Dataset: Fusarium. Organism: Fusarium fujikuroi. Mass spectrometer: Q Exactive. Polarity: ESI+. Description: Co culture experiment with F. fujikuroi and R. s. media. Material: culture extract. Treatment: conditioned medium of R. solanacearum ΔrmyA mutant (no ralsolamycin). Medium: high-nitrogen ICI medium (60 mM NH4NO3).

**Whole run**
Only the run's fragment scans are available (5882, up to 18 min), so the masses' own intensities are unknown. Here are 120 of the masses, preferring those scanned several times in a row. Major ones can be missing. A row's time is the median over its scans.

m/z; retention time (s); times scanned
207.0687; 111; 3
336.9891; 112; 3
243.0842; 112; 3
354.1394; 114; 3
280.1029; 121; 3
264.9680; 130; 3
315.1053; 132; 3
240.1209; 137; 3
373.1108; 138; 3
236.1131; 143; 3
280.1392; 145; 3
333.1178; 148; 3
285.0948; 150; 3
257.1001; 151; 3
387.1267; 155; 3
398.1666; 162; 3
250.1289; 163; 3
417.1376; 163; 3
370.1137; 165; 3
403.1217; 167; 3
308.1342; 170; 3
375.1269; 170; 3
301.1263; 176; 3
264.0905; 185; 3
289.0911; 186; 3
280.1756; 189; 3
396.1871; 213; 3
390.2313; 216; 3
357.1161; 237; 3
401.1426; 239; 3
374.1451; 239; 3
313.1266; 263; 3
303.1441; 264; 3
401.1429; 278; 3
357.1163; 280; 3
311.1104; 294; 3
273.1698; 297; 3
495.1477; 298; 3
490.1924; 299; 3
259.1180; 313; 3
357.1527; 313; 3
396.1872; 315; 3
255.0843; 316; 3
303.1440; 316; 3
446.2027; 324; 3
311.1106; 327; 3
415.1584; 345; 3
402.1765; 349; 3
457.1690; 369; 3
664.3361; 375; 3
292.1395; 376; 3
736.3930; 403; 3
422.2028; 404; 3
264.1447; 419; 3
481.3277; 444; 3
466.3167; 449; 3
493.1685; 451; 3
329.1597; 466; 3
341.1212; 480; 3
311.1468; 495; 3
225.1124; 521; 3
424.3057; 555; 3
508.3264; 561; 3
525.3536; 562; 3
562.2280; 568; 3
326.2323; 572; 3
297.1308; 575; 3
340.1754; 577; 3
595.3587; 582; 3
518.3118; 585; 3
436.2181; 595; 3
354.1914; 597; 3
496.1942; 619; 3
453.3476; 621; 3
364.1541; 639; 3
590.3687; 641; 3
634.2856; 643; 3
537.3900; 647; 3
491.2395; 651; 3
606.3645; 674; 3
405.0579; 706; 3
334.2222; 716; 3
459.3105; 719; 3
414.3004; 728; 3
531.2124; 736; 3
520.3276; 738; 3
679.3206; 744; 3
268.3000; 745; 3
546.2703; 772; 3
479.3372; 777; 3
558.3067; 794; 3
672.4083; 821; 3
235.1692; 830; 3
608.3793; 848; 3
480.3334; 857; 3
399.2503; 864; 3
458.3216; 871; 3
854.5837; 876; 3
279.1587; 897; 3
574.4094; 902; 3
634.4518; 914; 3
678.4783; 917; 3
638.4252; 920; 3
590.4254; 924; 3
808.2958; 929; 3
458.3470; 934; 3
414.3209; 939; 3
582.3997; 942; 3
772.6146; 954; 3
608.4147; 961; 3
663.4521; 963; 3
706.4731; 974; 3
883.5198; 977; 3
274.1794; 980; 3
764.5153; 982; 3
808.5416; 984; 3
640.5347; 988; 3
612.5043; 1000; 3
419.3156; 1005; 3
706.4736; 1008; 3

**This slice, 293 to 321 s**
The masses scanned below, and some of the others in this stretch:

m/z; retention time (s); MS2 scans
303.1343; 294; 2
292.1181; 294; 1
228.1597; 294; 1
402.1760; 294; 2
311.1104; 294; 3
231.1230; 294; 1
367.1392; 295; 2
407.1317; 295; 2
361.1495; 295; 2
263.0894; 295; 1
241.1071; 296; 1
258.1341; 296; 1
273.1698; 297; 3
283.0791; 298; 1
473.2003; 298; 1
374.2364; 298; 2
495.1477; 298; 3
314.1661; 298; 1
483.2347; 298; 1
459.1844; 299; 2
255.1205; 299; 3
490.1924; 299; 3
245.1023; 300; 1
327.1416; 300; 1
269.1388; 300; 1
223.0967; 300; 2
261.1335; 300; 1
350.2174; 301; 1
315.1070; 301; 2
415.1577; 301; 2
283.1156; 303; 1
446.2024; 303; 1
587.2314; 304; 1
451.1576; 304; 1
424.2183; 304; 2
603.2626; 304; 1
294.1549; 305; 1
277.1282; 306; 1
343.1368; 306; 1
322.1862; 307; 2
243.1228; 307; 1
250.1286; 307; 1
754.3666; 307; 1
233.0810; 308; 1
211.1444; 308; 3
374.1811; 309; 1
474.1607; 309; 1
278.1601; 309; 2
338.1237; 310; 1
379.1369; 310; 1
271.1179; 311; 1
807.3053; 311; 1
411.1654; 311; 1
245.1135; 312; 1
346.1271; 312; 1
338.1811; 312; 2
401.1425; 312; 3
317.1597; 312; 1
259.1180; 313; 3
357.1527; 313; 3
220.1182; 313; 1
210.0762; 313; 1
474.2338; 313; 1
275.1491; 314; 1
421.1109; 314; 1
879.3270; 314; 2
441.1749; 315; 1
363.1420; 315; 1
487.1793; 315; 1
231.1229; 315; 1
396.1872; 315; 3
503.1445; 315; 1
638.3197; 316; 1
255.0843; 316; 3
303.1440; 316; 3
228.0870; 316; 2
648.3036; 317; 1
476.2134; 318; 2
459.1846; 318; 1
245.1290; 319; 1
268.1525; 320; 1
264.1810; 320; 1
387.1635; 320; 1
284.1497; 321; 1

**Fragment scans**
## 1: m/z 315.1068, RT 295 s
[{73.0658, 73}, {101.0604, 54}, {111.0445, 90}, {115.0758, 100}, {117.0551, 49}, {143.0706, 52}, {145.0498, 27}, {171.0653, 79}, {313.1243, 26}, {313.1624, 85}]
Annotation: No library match. No confident formula. Low-mass fragments fit 117.0551 C5H9O3+, 73.0658 C4H9O+.

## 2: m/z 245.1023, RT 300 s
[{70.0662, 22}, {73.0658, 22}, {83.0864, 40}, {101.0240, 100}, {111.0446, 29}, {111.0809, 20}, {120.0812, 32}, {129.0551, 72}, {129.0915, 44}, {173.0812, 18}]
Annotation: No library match. No confident formula. Low-mass fragments fit 120.0812 C8H10N+, 101.0240 C4H5O3+, 83.0864 C6H11+, 73.0658 C4H9O+, 70.0662 C4H8N+.

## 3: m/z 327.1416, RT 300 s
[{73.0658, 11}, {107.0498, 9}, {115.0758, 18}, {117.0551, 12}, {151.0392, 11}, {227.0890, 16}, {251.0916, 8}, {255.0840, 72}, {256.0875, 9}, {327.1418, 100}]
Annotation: Likely formula C14H24O7 ([M+Na]+, ion C14H24NaO7+). This ion alone may not settle the call.
Peaks: m/z 327.1418 C14H24NaO7+ precursor | m/z 255.0840 C10H16NaO6+ (loss of C4H8O) | m/z 227.0890 C9H16NaO5+ | m/z 151.0392 C8H7O3+ | m/z 117.0551 C5H9O3+ | m/z 115.0758 C6H11O2+ | m/z 107.0498 C7H7O+ | m/z 73.0658 C4H9O+

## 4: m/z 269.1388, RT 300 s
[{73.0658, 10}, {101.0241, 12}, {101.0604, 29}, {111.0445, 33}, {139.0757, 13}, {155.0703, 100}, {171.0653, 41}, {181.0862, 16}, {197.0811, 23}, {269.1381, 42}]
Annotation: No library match. Candidate ion formulas, none certain: C14H21O5+ 0.71. If C14H21O5+: fragments: 197.0811 C10H13O4+, 181.0862 C10H13O3+, 171.0653 C8H11O4+, 155.0703 C8H11O3+, 139.0757 C8H11O2+, 111.0445 C6H7O2+, 101.0604 C5H9O2+, 101.0241 C4H5O3+, 73.0658 C4H9O+.

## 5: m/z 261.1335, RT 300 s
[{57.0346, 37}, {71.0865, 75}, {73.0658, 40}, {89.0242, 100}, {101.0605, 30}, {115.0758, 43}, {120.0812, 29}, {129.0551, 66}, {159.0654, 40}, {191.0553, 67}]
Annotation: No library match. No confident formula. Mass differences fit C6H10O4 to 115.0758. Low-mass fragments fit 120.0812 C8H10N+, 101.0605 C5H9O2+, 89.0242 C3H5O3+, 73.0658 C4H9O+, 71.0865 C5H11+, 57.0346 C3H5O+.

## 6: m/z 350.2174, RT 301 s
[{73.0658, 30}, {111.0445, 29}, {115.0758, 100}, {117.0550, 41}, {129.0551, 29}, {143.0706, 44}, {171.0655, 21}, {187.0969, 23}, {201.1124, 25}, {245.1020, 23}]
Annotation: Best ion formula, uncertain: C16H32NO7+. This spectrum alone may not be enough to confirm it.
Peaks: m/z 201.1124 C10H17O4+ | m/z 187.0969 C9H15O4+ | m/z 171.0655 C8H11O4+ | m/z 129.0551 C6H9O3+ | m/z 117.0550 C5H9O3+ | m/z 115.0758 C6H11O2+ | m/z 111.0445 C6H7O2+ | m/z 73.0658 C4H9O+

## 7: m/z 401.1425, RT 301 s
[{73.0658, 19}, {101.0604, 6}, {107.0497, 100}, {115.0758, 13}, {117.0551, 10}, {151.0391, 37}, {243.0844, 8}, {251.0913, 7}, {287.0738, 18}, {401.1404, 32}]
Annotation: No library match. Candidate ion formulas, none certain: C22H25O5S+ 0.19; C16H26NaO10+ 0.18. Low-mass fragments fit 117.0551 C5H9O3+, 101.0604 C5H9O2+, 73.0658 C4H9O+.

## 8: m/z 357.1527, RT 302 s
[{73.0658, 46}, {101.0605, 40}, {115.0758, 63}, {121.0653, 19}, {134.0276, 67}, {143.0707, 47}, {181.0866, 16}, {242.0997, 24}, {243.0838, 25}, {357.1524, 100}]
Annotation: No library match. No confident formula. Low-mass fragments fit 101.0605 C5H9O2+, 73.0658 C4H9O+.

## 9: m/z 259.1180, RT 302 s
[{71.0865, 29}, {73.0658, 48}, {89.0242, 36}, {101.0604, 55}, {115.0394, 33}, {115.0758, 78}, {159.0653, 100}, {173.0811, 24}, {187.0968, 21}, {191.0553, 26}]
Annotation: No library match. Candidate ion formulas, none certain: C12H19O6+ 0.79. Top candidate: [M+H]+ of C12H18O6. If C12H19O6+: fragment formulas: 191.0553 C7H11O6+, 187.0968 C9H15O4+, 173.0811 C8H13O4+, 159.0653 C7H11O4+, 115.0758 C6H11O2+, 115.0394 C5H7O3+, 101.0604 C5H9O2+, 89.0242 C3H5O3+, 73.0658 C4H9O+, 71.0865 C5H11+. Mass differences fit C5H8 to 191.0553.

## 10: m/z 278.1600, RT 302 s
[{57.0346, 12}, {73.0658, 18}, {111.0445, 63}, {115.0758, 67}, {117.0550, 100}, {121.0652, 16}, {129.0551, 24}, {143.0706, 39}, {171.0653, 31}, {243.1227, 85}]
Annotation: Best ion formula, uncertain: C12H24NO6+. This ion alone may not settle the call.
Peaks: m/z 243.1227 C12H19O5+ (loss of H2O + NH3) | m/z 129.0551 C6H9O3+ | m/z 121.0652 C8H9O+ | m/z 117.0550 C5H9O3+ | m/z 115.0758 C6H11O2+ | m/z 111.0445 C6H7O2+ | m/z 73.0658 C4H9O+ | m/z 57.0346 C3H5O+

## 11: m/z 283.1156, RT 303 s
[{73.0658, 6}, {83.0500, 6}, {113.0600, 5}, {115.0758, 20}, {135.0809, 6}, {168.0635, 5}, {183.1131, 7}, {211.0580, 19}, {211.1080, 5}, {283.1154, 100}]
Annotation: Best ion formula, uncertain: C12H20NaO6+. This spectrum alone may not be enough to confirm it.
Peaks: m/z 283.1154 C12H20NaO6+ precursor | m/z 211.0580 C8H12NaO5+ (loss of C4H8O) | m/z 135.0809 C9H11O+ | m/z 115.0758 C6H11O2+ | m/z 113.0600 C6H9O2+ | m/z 83.0500 C5H7O+ | m/z 73.0658 C4H9O+

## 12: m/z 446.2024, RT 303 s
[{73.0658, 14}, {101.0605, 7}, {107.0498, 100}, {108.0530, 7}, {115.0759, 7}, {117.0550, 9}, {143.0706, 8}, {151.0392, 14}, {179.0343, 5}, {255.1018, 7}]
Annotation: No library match. No confident formula. Low-mass fragments fit 117.0550 C5H9O3+, 101.0605 C5H9O2+, 73.0658 C4H9O+.

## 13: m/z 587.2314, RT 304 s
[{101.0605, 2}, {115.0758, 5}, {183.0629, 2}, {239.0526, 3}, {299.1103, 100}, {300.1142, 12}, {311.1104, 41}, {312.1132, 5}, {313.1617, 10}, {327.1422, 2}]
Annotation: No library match. Candidate ion formulas, none certain: C25H40NaO14+ 0.13.

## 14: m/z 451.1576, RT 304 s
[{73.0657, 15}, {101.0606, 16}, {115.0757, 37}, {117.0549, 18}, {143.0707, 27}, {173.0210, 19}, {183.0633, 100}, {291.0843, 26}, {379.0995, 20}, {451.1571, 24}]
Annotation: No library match. Candidate ion formulas, none certain: C20H28NaO10+ 0.15. Low-mass fragments fit 117.0549 C5H9O3+, 101.0606 C5H9O2+, 73.0657 C4H9O+.

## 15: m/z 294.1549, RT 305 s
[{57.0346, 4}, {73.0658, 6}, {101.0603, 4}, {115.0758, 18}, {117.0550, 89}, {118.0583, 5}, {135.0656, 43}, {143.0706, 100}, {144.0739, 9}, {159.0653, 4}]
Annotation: Likely formula C12H20O7 ([M+NH4]+, ion C12H24NO7+).
Peaks: m/z 159.0653 C7H11O4+ | m/z 135.0656 C5H11O4+ | m/z 117.0550 C5H9O3+ | m/z 115.0758 C6H11O2+ | m/z 73.0658 C4H9O+ | m/z 57.0346 C3H5O+

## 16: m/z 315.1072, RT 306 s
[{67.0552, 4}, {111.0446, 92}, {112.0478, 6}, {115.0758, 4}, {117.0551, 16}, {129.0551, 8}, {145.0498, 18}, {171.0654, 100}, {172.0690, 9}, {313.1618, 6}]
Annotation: Best ion formula, uncertain: C14H19O8+.
Peaks: m/z 171.0654 C8H11O4+ | m/z 145.0498 C6H9O4+ | m/z 129.0551 C6H9O3+ | m/z 117.0551 C5H9O3+ | m/z 111.0446 C6H7O2+ | m/z 67.0552 C5H7+

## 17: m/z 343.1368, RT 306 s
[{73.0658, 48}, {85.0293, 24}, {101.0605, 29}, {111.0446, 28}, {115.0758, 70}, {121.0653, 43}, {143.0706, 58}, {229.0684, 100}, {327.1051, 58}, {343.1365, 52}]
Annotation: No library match. No confident formula. Low-mass fragments fit 101.0605 C5H9O2+, 85.0293 C4H5O2+, 73.0658 C4H9O+.

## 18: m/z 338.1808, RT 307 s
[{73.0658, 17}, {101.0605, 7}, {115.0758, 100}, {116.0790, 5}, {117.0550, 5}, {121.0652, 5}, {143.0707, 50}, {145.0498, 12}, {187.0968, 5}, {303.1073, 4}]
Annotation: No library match. Candidate ion formulas, none certain: C14H28NO8+ 0.70. Top candidate: [M+NH4]+ of C14H24O8. If C14H28NO8+: fragments: 187.0968 C9H15O4+, 145.0498 C6H9O4+, 121.0652 C8H9O+, 117.0550 C5H9O3+, 115.0758 C6H11O2+, 101.0605 C5H9O2+, 73.0658 C4H9O+.

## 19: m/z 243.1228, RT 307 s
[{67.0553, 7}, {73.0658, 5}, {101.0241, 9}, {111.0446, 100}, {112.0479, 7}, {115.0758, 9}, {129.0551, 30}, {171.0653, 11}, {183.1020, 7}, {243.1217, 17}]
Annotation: Best ion formula, uncertain: C12H19O5+. May be an in-source fragment.
Peaks: m/z 243.1217 C12H19O5+ precursor | m/z 183.1020 C10H15O3+ (loss of C2H4O2) | m/z 171.0653 C8H11O4+ (loss of C4H8O) | m/z 129.0551 C6H9O3+ | m/z 115.0758 C6H11O2+ | m/z 111.0446 C6H7O2+ | m/z 101.0241 C4H5O3+ | m/z 73.0658 C4H9O+ | m/z 67.0553 C5H7+

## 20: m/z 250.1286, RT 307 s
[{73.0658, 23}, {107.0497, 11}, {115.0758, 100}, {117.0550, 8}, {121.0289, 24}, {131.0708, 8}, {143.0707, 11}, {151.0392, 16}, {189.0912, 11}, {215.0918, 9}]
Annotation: Likely formula C10H16O6 ([M+NH4]+, ion C10H20NO6+).
Peaks: m/z 215.0918 C10H15O5+ (loss of H2O + NH3) | m/z 151.0392 C8H7O3+ | m/z 131.0708 C6H11O3+ | m/z 121.0289 C7H5O2+ | m/z 117.0550 C5H9O3+ | m/z 115.0758 C6H11O2+ | m/z 107.0497 C7H7O+ | m/z 73.0658 C4H9O+

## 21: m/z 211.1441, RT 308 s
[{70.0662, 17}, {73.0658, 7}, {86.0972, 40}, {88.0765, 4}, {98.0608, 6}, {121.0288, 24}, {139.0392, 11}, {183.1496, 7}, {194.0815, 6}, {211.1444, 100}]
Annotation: Composition C11H19N2O2+; not identified further. Class: Carboxylic acids and derivatives.
Peaks: m/z 211.1444 C11H19N2O2+ precursor | m/z 183.1496 C10H19N2O+ (loss of CO) | m/z 98.0608 C5H8NO+ | m/z 88.0765 C4H10NO+ | m/z 86.0972 C5H12N+ | m/z 73.0658 C4H9O+ | m/z 70.0662 C4H8N+

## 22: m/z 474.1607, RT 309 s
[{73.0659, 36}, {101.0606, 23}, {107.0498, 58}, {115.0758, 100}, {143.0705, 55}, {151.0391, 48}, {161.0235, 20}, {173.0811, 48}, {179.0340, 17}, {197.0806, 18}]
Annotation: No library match. Candidate ion formulas, none certain: C20H28NO12+ 0.72. If C20H28NO12+: peaks explained: 197.0806 C10H13O4+, 179.0340 C9H7O4+, 173.0811 C8H13O4+, 161.0235 C9H5O3+, 151.0391 C8H7O3+, 115.0758 C6H11O2+, 107.0498 C7H7O+, 101.0606 C5H9O2+, 73.0659 C4H9O+.

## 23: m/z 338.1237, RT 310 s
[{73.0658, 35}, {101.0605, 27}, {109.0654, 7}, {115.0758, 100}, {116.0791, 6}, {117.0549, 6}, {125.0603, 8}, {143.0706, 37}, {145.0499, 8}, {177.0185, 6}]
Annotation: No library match. Candidate ion formulas, none certain: C16H20NO7+ 0.65. If C16H20NO7+: fragment formulas: 177.0185 C9H5O4+, 145.0499 C6H9O4+, 125.0603 C7H9O2+, 117.0549 C5H9O3+, 115.0758 C6H11O2+, 109.0654 C7H9O+, 101.0605 C5H9O2+, 73.0658 C4H9O+.

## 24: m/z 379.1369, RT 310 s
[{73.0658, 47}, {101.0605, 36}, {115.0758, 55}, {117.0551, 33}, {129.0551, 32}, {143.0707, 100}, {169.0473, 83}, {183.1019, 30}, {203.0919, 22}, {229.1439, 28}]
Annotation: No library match. No confident formula. Low-mass fragments fit 117.0551 C5H9O3+, 101.0605 C5H9O2+, 73.0658 C4H9O+.

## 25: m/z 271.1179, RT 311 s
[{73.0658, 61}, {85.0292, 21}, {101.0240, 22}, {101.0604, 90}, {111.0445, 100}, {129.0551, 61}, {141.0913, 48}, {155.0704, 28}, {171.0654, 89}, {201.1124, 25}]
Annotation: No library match. No confident formula. Low-mass fragments fit 101.0604 C5H9O2+, 101.0240 C4H5O3+, 85.0292 C4H5O2+, 73.0658 C4H9O+.

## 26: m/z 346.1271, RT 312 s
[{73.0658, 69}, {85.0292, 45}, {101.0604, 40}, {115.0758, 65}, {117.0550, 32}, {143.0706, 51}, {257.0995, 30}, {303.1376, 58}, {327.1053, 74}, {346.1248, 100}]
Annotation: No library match. No confident formula. Low-mass fragments fit 117.0550 C5H9O3+, 85.0292 C4H5O2+, 73.0658 C4H9O+.

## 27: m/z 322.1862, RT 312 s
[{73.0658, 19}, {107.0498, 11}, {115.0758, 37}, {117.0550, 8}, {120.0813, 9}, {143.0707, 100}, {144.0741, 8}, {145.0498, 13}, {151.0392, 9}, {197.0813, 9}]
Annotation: Likely formula C14H24O7 ([M+NH4]+, ion C14H28NO7+).
Peaks: m/z 151.0392 C8H7O3+ | m/z 145.0498 C6H9O4+ | m/z 117.0550 C5H9O3+ | m/z 115.0758 C6H11O2+ | m/z 107.0498 C7H7O+ | m/z 73.0658 C4H9O+

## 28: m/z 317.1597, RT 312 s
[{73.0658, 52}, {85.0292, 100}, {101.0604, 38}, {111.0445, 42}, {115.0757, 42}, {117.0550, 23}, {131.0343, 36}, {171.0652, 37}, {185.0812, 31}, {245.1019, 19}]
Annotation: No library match. No confident formula. Low-mass fragments fit 117.0550 C5H9O3+, 101.0604 C5H9O2+, 85.0292 C4H5O2+, 73.0658 C4H9O+.

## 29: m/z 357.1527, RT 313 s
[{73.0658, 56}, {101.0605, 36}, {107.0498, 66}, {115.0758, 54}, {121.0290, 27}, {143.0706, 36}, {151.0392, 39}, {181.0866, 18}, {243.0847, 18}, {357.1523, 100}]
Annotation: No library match. No confident formula. Low-mass fragments fit 101.0605 C5H9O2+, 73.0658 C4H9O+.

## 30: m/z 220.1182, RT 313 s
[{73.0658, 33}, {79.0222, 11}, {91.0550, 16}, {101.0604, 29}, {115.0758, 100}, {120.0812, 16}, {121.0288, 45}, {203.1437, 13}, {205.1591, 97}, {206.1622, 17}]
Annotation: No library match. No confident formula. Low-mass fragments fit 101.0604 C5H9O2+, 91.0550 C7H7+, 73.0658 C4H9O+.

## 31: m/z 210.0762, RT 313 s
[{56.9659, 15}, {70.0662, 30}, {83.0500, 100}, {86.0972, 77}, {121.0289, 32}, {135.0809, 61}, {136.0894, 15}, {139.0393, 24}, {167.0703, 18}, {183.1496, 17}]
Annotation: Likely formula C10H11NO4 ([M+H]+, ion C10H12NO4+).
Peaks: m/z 167.0703 C9H11O3+ (loss of HNCO) | m/z 139.0393 C7H7O3+ (loss of C3H5NO) | m/z 136.0894 C9H12O+• | m/z 135.0809 C9H11O+ (loss of CHNO3) | m/z 121.0289 C7H5O2+ (loss of C3H7NO2) | m/z 83.0500 C5H7O+ | m/z 70.0662 C4H8N+

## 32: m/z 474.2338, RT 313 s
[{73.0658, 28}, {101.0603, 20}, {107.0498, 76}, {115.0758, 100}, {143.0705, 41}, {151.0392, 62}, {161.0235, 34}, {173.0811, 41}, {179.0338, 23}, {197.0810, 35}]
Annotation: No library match. Candidate ion formulas, none certain: C22H36NO10+ 0.50; C23H40NO5S2+ 0.10. Low-mass fragments fit 73.0658 C4H9O+.

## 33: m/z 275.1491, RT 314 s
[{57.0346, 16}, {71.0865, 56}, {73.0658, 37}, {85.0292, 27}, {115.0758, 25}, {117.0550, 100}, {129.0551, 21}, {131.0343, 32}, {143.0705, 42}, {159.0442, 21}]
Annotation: Likely formula C13H22O6 ([M+H]+, ion C13H23O6+).
Peaks: m/z 159.0442 C10H7O2+ | m/z 131.0343 C5H7O4+ | m/z 129.0551 C6H9O3+ | m/z 117.0550 C5H9O3+ | m/z 115.0758 C6H11O2+ | m/z 85.0292 C4H5O2+ | m/z 73.0658 C4H9O+ | m/z 71.0865 C5H11+ | m/z 57.0346 C3H5O+

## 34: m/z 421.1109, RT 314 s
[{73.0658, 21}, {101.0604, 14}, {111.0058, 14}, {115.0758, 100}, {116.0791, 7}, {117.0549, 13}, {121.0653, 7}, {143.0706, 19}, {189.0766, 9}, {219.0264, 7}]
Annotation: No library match. No confident formula. Low-mass fragments fit 117.0549 C5H9O3+, 101.0604 C5H9O2+, 73.0658 C4H9O+.

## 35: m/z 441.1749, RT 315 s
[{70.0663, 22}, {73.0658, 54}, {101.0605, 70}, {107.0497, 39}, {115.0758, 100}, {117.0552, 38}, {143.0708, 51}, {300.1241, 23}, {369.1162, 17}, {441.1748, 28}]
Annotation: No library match. No confident formula. Low-mass fragments fit 117.0552 C5H9O3+, 101.0605 C5H9O2+, 73.0658 C4H9O+, 70.0663 C4H8N+.

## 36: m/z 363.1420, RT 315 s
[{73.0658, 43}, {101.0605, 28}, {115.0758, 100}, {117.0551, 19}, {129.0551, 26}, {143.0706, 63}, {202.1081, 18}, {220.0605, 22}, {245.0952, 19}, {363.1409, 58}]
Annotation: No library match. No confident formula. Low-mass fragments fit 117.0551 C5H9O3+, 101.0605 C5H9O2+, 73.0658 C4H9O+.

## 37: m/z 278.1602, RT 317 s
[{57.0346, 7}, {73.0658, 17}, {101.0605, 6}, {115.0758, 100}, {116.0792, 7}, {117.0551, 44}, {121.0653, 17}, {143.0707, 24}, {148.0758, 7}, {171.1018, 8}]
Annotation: Likely formula C12H20O6 ([M+NH4]+, ion C12H24NO6+). This ion alone may not settle the call.
Peaks: m/z 171.1018 C9H15O3+ | m/z 121.0653 C8H9O+ | m/z 117.0551 C5H9O3+ | m/z 115.0758 C6H11O2+ | m/z 101.0605 C5H9O2+ | m/z 73.0658 C4H9O+ | m/z 57.0346 C3H5O+

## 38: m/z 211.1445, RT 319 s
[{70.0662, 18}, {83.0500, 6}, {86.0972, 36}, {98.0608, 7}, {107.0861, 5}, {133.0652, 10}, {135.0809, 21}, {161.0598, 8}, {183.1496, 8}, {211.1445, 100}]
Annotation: Composition C11H19N2O2+; not identified further. Class: Carboxylic acids and derivatives.
Peaks: m/z 211.1445 C11H19N2O2+ precursor | m/z 183.1496 C10H19N2O+ (loss of CO) | m/z 135.0809 C9H11O+ (loss of C2H8N2O) | m/z 133.0652 C9H9O+ | m/z 107.0861 C8H11+ | m/z 98.0608 C5H8NO+ | m/z 86.0972 C5H12N+ | m/z 83.0500 C5H7O+ | m/z 70.0662 C4H8N+

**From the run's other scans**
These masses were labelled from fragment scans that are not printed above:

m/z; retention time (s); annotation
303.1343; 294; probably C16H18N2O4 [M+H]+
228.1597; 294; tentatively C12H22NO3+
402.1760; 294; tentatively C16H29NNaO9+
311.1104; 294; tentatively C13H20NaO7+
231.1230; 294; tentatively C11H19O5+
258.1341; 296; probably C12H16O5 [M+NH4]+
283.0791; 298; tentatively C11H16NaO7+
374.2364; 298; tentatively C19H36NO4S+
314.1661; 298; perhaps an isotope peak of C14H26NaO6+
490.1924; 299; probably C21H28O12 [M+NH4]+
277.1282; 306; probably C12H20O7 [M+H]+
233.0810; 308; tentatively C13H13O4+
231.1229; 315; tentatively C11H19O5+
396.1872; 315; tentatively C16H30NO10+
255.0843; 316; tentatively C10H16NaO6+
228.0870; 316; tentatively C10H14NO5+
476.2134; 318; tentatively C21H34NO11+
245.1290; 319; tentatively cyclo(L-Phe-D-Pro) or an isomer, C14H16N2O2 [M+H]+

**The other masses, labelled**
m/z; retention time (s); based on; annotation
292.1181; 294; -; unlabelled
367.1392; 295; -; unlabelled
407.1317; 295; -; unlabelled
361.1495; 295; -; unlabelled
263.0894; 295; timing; probably [M+Na]+ of the molecule that gives 258.1341 (C12H16O5)
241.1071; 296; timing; probably [M+H]+ of the molecule that gives 258.1341 (C12H16O5)
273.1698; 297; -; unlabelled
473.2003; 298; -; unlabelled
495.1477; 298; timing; probably [M+Na]+ of the molecule that gives 490.1924 (C21H28O12)
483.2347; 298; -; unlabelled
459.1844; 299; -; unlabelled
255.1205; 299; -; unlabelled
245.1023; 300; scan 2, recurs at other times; unlabelled (perhaps background, or a peak's tail)
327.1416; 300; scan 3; probably C14H24O7 [M+Na]+
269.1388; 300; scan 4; unlabelled
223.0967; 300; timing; probably [M+H-H2O]+ of the molecule that gives 258.1341 (C12H16O5)
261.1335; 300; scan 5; unlabelled
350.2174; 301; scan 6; tentatively C16H32NO7+
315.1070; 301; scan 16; tentatively C14H19O8+
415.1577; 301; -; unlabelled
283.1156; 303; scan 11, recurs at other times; tentatively C12H20NaO6+ (perhaps background, or a peak's tail)
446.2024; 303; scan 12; unlabelled
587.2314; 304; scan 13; unlabelled
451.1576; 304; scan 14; unlabelled
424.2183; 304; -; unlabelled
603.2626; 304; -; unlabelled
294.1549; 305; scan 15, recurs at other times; probably C12H20O7 [M+NH4]+ (perhaps background, or a peak's tail)
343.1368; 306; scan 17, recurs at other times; unlabelled (perhaps background, or a peak's tail)
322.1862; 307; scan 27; probably C14H24O7 [M+NH4]+
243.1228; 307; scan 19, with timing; probably [M+H-H2O]+ of the molecule that gives 278.1601 (C12H20O6)
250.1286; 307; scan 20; probably C10H16O6 [M+NH4]+
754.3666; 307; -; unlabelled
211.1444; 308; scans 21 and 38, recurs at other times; C11H19N2O2+ (perhaps background, or a peak's tail)
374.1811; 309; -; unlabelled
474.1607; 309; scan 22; unlabelled
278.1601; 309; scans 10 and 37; probably C12H20O6 [M+NH4]+
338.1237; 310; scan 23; unlabelled
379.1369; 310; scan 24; unlabelled
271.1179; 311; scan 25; unlabelled
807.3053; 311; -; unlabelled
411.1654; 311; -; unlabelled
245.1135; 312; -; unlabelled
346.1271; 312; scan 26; unlabelled
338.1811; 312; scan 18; unlabelled
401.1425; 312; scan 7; unlabelled
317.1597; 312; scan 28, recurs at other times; unlabelled (perhaps background, or a peak's tail)
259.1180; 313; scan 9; unlabelled
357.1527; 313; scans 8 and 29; unlabelled
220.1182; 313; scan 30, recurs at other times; unlabelled (perhaps background, or a peak's tail)
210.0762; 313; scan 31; probably C10H11NO4 [M+H]+
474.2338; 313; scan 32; unlabelled
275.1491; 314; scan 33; probably C13H22O6 [M+H]+
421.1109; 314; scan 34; unlabelled
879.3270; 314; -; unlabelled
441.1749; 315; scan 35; unlabelled
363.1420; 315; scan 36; unlabelled
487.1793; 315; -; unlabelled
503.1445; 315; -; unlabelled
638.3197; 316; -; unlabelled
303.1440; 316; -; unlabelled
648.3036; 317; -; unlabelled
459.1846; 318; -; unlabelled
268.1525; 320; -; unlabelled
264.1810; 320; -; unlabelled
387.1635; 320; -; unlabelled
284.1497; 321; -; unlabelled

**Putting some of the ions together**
- At 296 s, 4 masses probably come from one molecule, C12H16O5: 258.1341 [M+NH4]+, 241.1071 [M+H]+, 263.0894 [M+Na]+ and 223.0967 [M+H-H2O]+.
- At 299 s, 2 masses probably come from one molecule, C21H28O12: 490.1924 [M+NH4]+ and 495.1477 [M+Na]+.
- At 309 s, 2 masses probably come from one molecule, C12H20O6: 278.1601 [M+NH4]+ and 243.1228 [M+H-H2O]+.